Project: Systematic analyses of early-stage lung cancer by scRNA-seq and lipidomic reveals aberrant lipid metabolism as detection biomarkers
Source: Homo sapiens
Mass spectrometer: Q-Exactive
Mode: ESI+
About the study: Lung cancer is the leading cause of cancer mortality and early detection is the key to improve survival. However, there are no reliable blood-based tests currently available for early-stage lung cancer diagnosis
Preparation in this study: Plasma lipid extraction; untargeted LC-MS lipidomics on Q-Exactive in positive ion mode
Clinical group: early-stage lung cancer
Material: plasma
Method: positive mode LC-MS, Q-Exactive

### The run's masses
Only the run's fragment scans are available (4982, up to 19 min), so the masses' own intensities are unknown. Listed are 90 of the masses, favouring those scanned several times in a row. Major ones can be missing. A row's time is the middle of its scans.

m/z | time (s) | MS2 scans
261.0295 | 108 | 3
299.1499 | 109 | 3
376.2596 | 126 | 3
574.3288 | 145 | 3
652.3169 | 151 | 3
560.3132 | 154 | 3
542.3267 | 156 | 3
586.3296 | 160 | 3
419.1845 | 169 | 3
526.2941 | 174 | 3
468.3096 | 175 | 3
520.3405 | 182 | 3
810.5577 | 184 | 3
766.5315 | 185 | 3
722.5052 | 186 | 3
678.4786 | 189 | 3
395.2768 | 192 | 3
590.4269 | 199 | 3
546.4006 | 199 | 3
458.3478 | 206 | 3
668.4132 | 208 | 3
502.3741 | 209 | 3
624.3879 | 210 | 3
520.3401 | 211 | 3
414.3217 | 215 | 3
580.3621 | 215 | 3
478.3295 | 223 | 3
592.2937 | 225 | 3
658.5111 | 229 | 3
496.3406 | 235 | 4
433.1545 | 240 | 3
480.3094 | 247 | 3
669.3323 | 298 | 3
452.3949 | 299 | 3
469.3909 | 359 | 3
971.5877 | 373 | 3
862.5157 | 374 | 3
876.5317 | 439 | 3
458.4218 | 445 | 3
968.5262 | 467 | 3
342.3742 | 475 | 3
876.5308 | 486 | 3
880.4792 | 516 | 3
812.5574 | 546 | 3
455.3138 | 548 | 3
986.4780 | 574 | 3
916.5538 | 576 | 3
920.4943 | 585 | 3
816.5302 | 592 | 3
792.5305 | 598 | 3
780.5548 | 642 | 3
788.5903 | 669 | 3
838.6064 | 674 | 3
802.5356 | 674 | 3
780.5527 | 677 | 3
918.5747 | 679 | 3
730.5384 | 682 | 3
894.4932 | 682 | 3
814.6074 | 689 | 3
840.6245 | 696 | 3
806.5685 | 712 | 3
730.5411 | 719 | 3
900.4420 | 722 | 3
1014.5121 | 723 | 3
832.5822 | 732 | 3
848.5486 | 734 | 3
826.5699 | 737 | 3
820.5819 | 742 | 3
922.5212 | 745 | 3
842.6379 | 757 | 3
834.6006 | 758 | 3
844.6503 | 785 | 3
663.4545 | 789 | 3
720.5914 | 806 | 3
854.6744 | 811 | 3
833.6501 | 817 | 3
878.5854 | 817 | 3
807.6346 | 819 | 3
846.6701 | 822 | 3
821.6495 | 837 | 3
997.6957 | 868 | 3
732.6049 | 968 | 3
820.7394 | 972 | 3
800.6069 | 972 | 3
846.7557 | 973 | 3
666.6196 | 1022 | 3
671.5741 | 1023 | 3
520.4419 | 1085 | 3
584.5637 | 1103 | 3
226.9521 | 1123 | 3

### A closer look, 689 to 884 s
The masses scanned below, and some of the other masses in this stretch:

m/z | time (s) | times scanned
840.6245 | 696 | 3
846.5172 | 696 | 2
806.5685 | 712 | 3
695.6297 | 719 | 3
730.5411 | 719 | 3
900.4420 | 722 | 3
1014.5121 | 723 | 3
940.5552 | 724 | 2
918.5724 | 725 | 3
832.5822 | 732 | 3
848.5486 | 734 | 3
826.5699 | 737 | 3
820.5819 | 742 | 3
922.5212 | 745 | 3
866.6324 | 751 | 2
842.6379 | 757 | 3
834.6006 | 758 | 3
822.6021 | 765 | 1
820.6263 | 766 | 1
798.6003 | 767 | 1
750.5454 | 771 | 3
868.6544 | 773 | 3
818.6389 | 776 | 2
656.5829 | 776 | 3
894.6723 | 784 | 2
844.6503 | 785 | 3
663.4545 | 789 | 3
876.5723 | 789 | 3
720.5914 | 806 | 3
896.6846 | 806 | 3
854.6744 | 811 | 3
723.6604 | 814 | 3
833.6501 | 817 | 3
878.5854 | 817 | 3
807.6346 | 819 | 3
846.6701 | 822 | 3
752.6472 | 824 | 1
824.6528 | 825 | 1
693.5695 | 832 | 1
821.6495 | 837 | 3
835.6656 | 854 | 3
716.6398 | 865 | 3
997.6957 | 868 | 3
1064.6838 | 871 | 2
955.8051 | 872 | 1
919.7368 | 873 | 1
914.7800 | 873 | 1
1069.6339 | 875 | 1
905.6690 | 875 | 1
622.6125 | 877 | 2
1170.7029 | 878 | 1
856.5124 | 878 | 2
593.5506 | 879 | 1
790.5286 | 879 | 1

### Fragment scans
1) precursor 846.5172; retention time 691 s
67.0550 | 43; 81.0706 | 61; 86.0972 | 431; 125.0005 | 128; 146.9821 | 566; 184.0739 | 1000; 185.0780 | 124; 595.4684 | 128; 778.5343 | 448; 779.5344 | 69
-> Fragments with one fitting formula: 86.0972 C5H12N+, 81.0706 C6H9+.

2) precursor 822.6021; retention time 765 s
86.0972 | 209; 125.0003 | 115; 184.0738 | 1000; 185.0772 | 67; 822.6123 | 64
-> Ion formula C47H85NO8P+; adduct and structure open.
Annotated peaks: 86.0972 C5H12N+; 125.0003 C2H6O4P+; 184.0738 C5H15NO4P+; 822.6123 precursor

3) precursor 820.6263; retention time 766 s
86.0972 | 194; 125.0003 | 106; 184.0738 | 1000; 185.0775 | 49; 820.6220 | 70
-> [M+H]+ of PC O-40:6, C48H86NO7P (rule-based lipid annotation).
Annotated peaks: 86.0972 C5H12N+; 125.0003 C2H6O4P+; 184.0738 C5H15NO4P+; 820.6220 precursor

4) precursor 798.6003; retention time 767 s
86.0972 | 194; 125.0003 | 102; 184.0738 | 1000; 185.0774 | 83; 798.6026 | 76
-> Ion formula C45H85NO8P+; adduct and structure open. Likely class: Glycerophospholipids.
Annotated peaks: 86.0972 C5H12N+; 125.0003 C2H6O4P+; 184.0738 C5H15NO4P+; 798.6026 precursor

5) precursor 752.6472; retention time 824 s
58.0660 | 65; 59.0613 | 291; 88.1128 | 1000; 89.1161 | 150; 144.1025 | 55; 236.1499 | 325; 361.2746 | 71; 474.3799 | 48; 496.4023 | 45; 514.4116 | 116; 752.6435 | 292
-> Fragments with one fitting formula: 88.1128 C5H14N+, 59.0613 C2H7N2+, 58.0660 C3H8N+.

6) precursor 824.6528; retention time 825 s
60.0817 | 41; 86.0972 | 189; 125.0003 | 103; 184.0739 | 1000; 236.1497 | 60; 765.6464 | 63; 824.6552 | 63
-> Likely formula C48H90NO7P ([M+H]+, ion C48H91NO7P+).
Annotated peaks: 60.0817 C3H10N+; 86.0972 C5H12N+; 125.0003 C2H6O4P+; 184.0739 C5H15NO4P+; 824.6552 precursor

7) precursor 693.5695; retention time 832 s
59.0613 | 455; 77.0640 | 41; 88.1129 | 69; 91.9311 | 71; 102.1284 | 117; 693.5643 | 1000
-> Ion formula C40H78NaO7+; adduct and structure open. This ion alone may not settle the call.

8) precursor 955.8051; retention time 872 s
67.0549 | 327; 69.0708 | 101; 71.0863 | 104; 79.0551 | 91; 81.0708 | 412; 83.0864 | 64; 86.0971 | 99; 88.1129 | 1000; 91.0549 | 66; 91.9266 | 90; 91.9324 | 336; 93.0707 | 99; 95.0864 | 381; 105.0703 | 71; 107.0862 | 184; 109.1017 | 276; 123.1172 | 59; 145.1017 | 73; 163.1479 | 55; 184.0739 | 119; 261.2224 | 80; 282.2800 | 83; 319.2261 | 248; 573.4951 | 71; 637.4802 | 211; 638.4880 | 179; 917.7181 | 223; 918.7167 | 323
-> Ion formula probably C59H107N2O7+. This ion alone may not settle the call.
Annotated peaks: 67.0549 C5H7+; 69.0708 C5H9+; 71.0863 C5H11+; 79.0551 C6H7+; 81.0708 C6H9+; 83.0864 C6H11+; 86.0971 C5H12N+; 88.1129 C5H14N+; 91.0549 C7H7+; 93.0707 C7H9+; 95.0864 C7H11+; 105.0703 C8H9+; 107.0862 C8H11+; 109.1017 C8H13+; 123.1172 C9H15+; 145.1017 C11H13+; 163.1479 C12H19+; 261.2224 C18H29O+; 282.2800 C18H36NO+; 319.2261 C15H31N2O5+; 573.4951 C37H65O4+; 637.4802 C36H65N2O7+; 638.4880 C36H66N2O7+•

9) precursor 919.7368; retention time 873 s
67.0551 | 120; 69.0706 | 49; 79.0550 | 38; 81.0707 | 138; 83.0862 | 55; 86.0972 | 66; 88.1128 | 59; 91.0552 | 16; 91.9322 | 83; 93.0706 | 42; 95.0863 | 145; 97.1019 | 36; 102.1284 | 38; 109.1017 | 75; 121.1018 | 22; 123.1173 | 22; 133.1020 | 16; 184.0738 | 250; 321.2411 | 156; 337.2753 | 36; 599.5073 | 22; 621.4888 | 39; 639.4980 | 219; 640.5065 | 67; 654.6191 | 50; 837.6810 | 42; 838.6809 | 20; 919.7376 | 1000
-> Fragments with one fitting formula: 133.1020 C10H13+, 123.1173 C9H15+, 121.1018 C9H13+, 109.1017 C8H13+, 102.1284 C6H16N+, 97.1019 C7H13+, 95.0863 C7H11+, 93.0706 C7H9+, 91.0552 C7H7+, 88.1128 C5H14N+, 86.0972 C5H12N+, 83.0862 C6H11+, 81.0707 C6H9+, 79.0550 C6H7+, 69.0706 C5H9+, 67.0551 C5H7+.

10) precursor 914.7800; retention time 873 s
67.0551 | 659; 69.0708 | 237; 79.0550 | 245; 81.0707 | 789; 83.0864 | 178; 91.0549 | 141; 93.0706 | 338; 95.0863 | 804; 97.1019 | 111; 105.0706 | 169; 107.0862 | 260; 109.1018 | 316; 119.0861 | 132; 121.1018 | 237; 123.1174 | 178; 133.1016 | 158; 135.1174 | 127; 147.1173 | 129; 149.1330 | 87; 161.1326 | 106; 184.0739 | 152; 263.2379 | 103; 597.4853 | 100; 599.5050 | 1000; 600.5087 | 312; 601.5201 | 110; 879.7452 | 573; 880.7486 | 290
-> Ion formula probably C57H104NO7+.
Annotated peaks: 67.0551 C5H7+; 69.0708 C5H9+; 79.0550 C6H7+; 81.0707 C6H9+; 83.0864 C6H11+; 91.0549 C7H7+; 93.0706 C7H9+; 95.0863 C7H11+; 97.1019 C7H13+; 105.0706 C8H9+; 107.0862 C8H11+; 109.1018 C8H13+; 119.0861 C9H11+; 121.1018 C9H13+; 123.1174 C9H15+; 133.1016 C10H13+; 135.1174 C10H15+; 147.1173 C11H15+; 149.1330 C11H17+; 161.1326 C12H17+; 263.2379 C18H31O+; 599.5050 C39H67O4+; 601.5201 C39H69O4+; 879.7452 C57H99O6+ (loss of H2O + NH3); 880.7486 C56H98NO6+

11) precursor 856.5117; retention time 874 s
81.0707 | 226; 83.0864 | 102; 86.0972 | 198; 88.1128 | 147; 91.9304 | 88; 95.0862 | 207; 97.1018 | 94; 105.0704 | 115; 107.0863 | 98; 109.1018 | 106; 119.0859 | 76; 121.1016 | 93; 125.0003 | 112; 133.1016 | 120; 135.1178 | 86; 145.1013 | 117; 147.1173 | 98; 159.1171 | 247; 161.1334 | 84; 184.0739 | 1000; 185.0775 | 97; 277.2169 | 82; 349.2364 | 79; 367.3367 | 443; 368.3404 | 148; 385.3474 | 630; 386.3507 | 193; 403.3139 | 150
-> Fragments with one fitting formula: 161.1334 C12H17+, 147.1173 C11H15+, 135.1178 C10H15+, 133.1016 C10H13+, 121.1016 C9H13+, 119.0859 C9H11+, 109.1018 C8H13+, 107.0863 C8H11+, 105.0704 C8H9+, 97.1018 C7H13+, 95.0862 C7H11+, 88.1128 C5H14N+, 86.0972 C5H12N+, 83.0864 C6H11+, 81.0707 C6H9+.

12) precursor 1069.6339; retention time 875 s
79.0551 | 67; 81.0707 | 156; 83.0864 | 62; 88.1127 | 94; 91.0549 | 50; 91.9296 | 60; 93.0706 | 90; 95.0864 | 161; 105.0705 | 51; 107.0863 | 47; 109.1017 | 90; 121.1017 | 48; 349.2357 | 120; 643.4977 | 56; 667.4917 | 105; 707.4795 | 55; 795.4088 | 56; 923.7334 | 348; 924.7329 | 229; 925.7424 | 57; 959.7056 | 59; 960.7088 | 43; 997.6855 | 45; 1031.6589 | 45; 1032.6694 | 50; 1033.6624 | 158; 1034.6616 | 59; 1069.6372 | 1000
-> Precursor loses HCl to 1033.6624. Fragments with one fitting formula: 121.1017 C9H13+, 109.1017 C8H13+, 107.0863 C8H11+, 105.0705 C8H9+, 95.0864 C7H11+, 93.0706 C7H9+, 91.0549 C7H7+, 88.1127 C5H14N+, 83.0864 C6H11+, 81.0707 C6H9+, 79.0551 C6H7+.

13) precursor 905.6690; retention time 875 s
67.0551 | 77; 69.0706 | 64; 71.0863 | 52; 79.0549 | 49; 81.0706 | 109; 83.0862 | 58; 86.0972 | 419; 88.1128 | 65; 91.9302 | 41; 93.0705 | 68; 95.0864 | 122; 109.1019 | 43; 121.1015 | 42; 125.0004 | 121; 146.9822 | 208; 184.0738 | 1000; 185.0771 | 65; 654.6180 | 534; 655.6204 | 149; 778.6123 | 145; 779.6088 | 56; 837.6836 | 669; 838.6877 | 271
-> Fragments with one fitting formula: 95.0864 C7H11+, 93.0705 C7H9+, 88.1128 C5H14N+, 86.0972 C5H12N+, 83.0862 C6H11+, 81.0706 C6H9+, 71.0863 C5H11+, 69.0706 C5H9+, 67.0551 C5H7+.

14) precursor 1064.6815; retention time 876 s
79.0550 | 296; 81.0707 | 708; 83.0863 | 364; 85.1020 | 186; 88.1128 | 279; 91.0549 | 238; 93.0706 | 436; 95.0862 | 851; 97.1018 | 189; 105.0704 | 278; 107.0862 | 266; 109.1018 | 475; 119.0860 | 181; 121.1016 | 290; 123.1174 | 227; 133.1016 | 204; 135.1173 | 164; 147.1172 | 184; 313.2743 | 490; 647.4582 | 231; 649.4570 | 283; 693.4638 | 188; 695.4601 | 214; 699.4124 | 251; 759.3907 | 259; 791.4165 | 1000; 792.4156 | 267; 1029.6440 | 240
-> Precursor loses H2O + NH3 to 1029.6440. Fragments with one fitting formula: 147.1172 C11H15+, 135.1173 C10H15+, 133.1016 C10H13+, 123.1174 C9H15+, 121.1016 C9H13+, 119.0860 C9H11+, 109.1018 C8H13+, 107.0862 C8H11+, 105.0704 C8H9+, 97.1018 C7H13+, 95.0862 C7H11+, 93.0706 C7H9+, 91.0549 C7H7+, 88.1128 C5H14N+, 85.1020 C6H13+, 83.0863 C6H11+, 81.0707 C6H9+, 79.0550 C6H7+.

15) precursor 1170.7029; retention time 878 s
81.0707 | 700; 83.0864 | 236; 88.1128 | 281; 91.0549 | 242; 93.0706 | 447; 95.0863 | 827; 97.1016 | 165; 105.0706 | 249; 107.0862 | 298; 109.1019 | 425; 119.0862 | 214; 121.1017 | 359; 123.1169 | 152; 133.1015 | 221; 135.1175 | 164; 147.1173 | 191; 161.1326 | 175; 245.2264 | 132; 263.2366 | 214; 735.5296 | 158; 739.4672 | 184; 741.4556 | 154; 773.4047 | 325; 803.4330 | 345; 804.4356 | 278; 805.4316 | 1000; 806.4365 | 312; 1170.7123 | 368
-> Fragments with one fitting formula: 147.1173 C11H15+, 135.1175 C10H15+, 133.1015 C10H13+, 121.1017 C9H13+, 119.0862 C9H11+, 109.1019 C8H13+, 107.0862 C8H11+, 105.0706 C8H9+, 97.1016 C7H13+, 95.0863 C7H11+, 93.0706 C7H9+, 91.0549 C7H7+, 88.1128 C5H14N+, 83.0864 C6H11+, 81.0707 C6H9+.

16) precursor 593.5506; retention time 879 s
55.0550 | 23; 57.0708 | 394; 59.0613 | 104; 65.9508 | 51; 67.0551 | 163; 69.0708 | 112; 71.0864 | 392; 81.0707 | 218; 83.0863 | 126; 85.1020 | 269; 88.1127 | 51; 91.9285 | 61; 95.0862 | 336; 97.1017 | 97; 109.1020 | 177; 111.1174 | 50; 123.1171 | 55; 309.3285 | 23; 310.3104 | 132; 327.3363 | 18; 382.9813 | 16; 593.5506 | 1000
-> Ion formula probably C38H73O4+.
Annotated peaks: 55.0550 C4H7+; 57.0708 C4H9+; 67.0551 C5H7+; 69.0708 C5H9+; 71.0864 C5H11+; 81.0707 C6H9+; 83.0863 C6H11+; 85.1020 C6H13+; 95.0862 C7H11+; 97.1017 C7H13+; 109.1020 C8H13+; 111.1174 C8H15+; 123.1171 C9H15+; 593.5506 precursor

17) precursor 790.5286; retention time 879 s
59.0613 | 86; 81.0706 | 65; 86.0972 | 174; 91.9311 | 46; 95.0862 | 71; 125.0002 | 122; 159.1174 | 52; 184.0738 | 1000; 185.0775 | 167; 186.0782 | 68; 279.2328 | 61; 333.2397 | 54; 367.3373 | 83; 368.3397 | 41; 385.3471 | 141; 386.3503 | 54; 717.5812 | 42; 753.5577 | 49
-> Ion formula probably C41H77NO11P+.
Candidates for C41H77NO11P [M+H]+, with the chance of each: CCCCCCCCCCCCCCC(=O)OCC(COP(=O)(O)OCC[N+](C)(C)C)OC(=O)CC=CCC1C(O)CC(O)C1C=CC(O)CCCCC 0.10; CCCCCCCCCCCCCCC(=O)OC(COC(=O)CC=CCC1C(O)CC(O)C1C=CC(O)CCCCC)COP(=O)(O)OCC[N+](C)(C)C 0.08; CCCCCCCCCCCCCCCC(=O)OCC(COP(=O)(O)OCC[N+](C)(C)C)OC(=O)CCCCCCCC(C=CC=O)OC1CCCCO1 0.05; none of these 0.77
Annotated peaks: 81.0706 C6H9+; 86.0972 C5H12N+; 95.0862 C7H11+; 125.0002 C2H6O4P+; 159.1174 C12H15+; 184.0738 C5H15NO4P+; 279.2328 C18H31O2+; 367.3373 C27H43+; 385.3471 C27H45O+

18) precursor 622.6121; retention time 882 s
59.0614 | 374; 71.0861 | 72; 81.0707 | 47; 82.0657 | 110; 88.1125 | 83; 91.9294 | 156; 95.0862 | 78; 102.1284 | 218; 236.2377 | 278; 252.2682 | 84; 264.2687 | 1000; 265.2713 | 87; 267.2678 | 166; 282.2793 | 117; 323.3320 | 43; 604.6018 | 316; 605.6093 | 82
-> Lipid: Cer 18:1;O2/22:0 (C40H79NO3, [M+H]+).
Annotated peaks: 71.0861 C5H11+; 81.0707 C6H9+; 82.0657 C5H8N+; 88.1125 C5H14N+; 95.0862 C7H11+; 102.1284 C6H16N+; 236.2377 C16H30N+; 252.2682 C17H34N+; 264.2687 C18H34N+; 282.2793 C18H36NO+; 323.3320 C22H43O+; 604.6018 C40H78NO2+ (loss of H2O)

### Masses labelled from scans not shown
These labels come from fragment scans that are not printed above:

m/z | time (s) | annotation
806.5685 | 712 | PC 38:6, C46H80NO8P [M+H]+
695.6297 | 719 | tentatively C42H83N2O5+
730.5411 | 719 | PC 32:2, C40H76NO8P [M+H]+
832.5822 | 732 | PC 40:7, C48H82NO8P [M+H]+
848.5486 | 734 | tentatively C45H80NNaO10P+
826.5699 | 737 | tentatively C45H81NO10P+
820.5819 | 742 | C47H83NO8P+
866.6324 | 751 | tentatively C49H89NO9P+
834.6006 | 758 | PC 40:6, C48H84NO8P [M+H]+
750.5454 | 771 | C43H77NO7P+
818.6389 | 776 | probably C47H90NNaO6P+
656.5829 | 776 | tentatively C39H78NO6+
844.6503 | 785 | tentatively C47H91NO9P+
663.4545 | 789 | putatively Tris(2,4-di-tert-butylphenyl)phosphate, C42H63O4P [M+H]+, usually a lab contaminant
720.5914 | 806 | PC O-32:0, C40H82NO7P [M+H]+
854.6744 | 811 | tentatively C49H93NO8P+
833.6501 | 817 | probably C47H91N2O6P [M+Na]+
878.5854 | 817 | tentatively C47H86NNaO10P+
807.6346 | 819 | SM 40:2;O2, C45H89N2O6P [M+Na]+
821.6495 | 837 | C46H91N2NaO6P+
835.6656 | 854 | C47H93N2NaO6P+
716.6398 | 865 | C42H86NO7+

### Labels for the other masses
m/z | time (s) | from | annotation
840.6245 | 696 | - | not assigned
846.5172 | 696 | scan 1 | not assigned
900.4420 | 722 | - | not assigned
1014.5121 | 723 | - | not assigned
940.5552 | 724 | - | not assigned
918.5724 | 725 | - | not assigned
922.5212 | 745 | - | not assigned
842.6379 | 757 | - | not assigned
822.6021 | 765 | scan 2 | C47H85NO8P+
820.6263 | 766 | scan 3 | PC O-40:6, C48H86NO7P [M+H]+
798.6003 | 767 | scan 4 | C45H85NO8P+
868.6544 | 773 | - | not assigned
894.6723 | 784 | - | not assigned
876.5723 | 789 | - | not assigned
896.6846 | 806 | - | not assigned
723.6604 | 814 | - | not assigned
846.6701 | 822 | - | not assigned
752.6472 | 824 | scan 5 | not assigned
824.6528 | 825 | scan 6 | probably C48H90NO7P [M+H]+
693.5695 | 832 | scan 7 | probably C40H78NaO7+
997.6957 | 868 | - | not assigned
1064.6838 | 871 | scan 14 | not assigned
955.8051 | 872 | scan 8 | tentatively C59H107N2O7+
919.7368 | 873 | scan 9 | not assigned
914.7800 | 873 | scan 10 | tentatively C57H104NO7+
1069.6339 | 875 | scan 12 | not assigned
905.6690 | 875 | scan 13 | not assigned
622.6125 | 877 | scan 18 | Cer 18:1;O2/22:0, C40H79NO3 [M+H]+
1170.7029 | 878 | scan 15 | not assigned
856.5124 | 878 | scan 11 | not assigned
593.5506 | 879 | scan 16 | tentatively C38H73O4+
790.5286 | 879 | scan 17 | tentatively C41H77NO11P+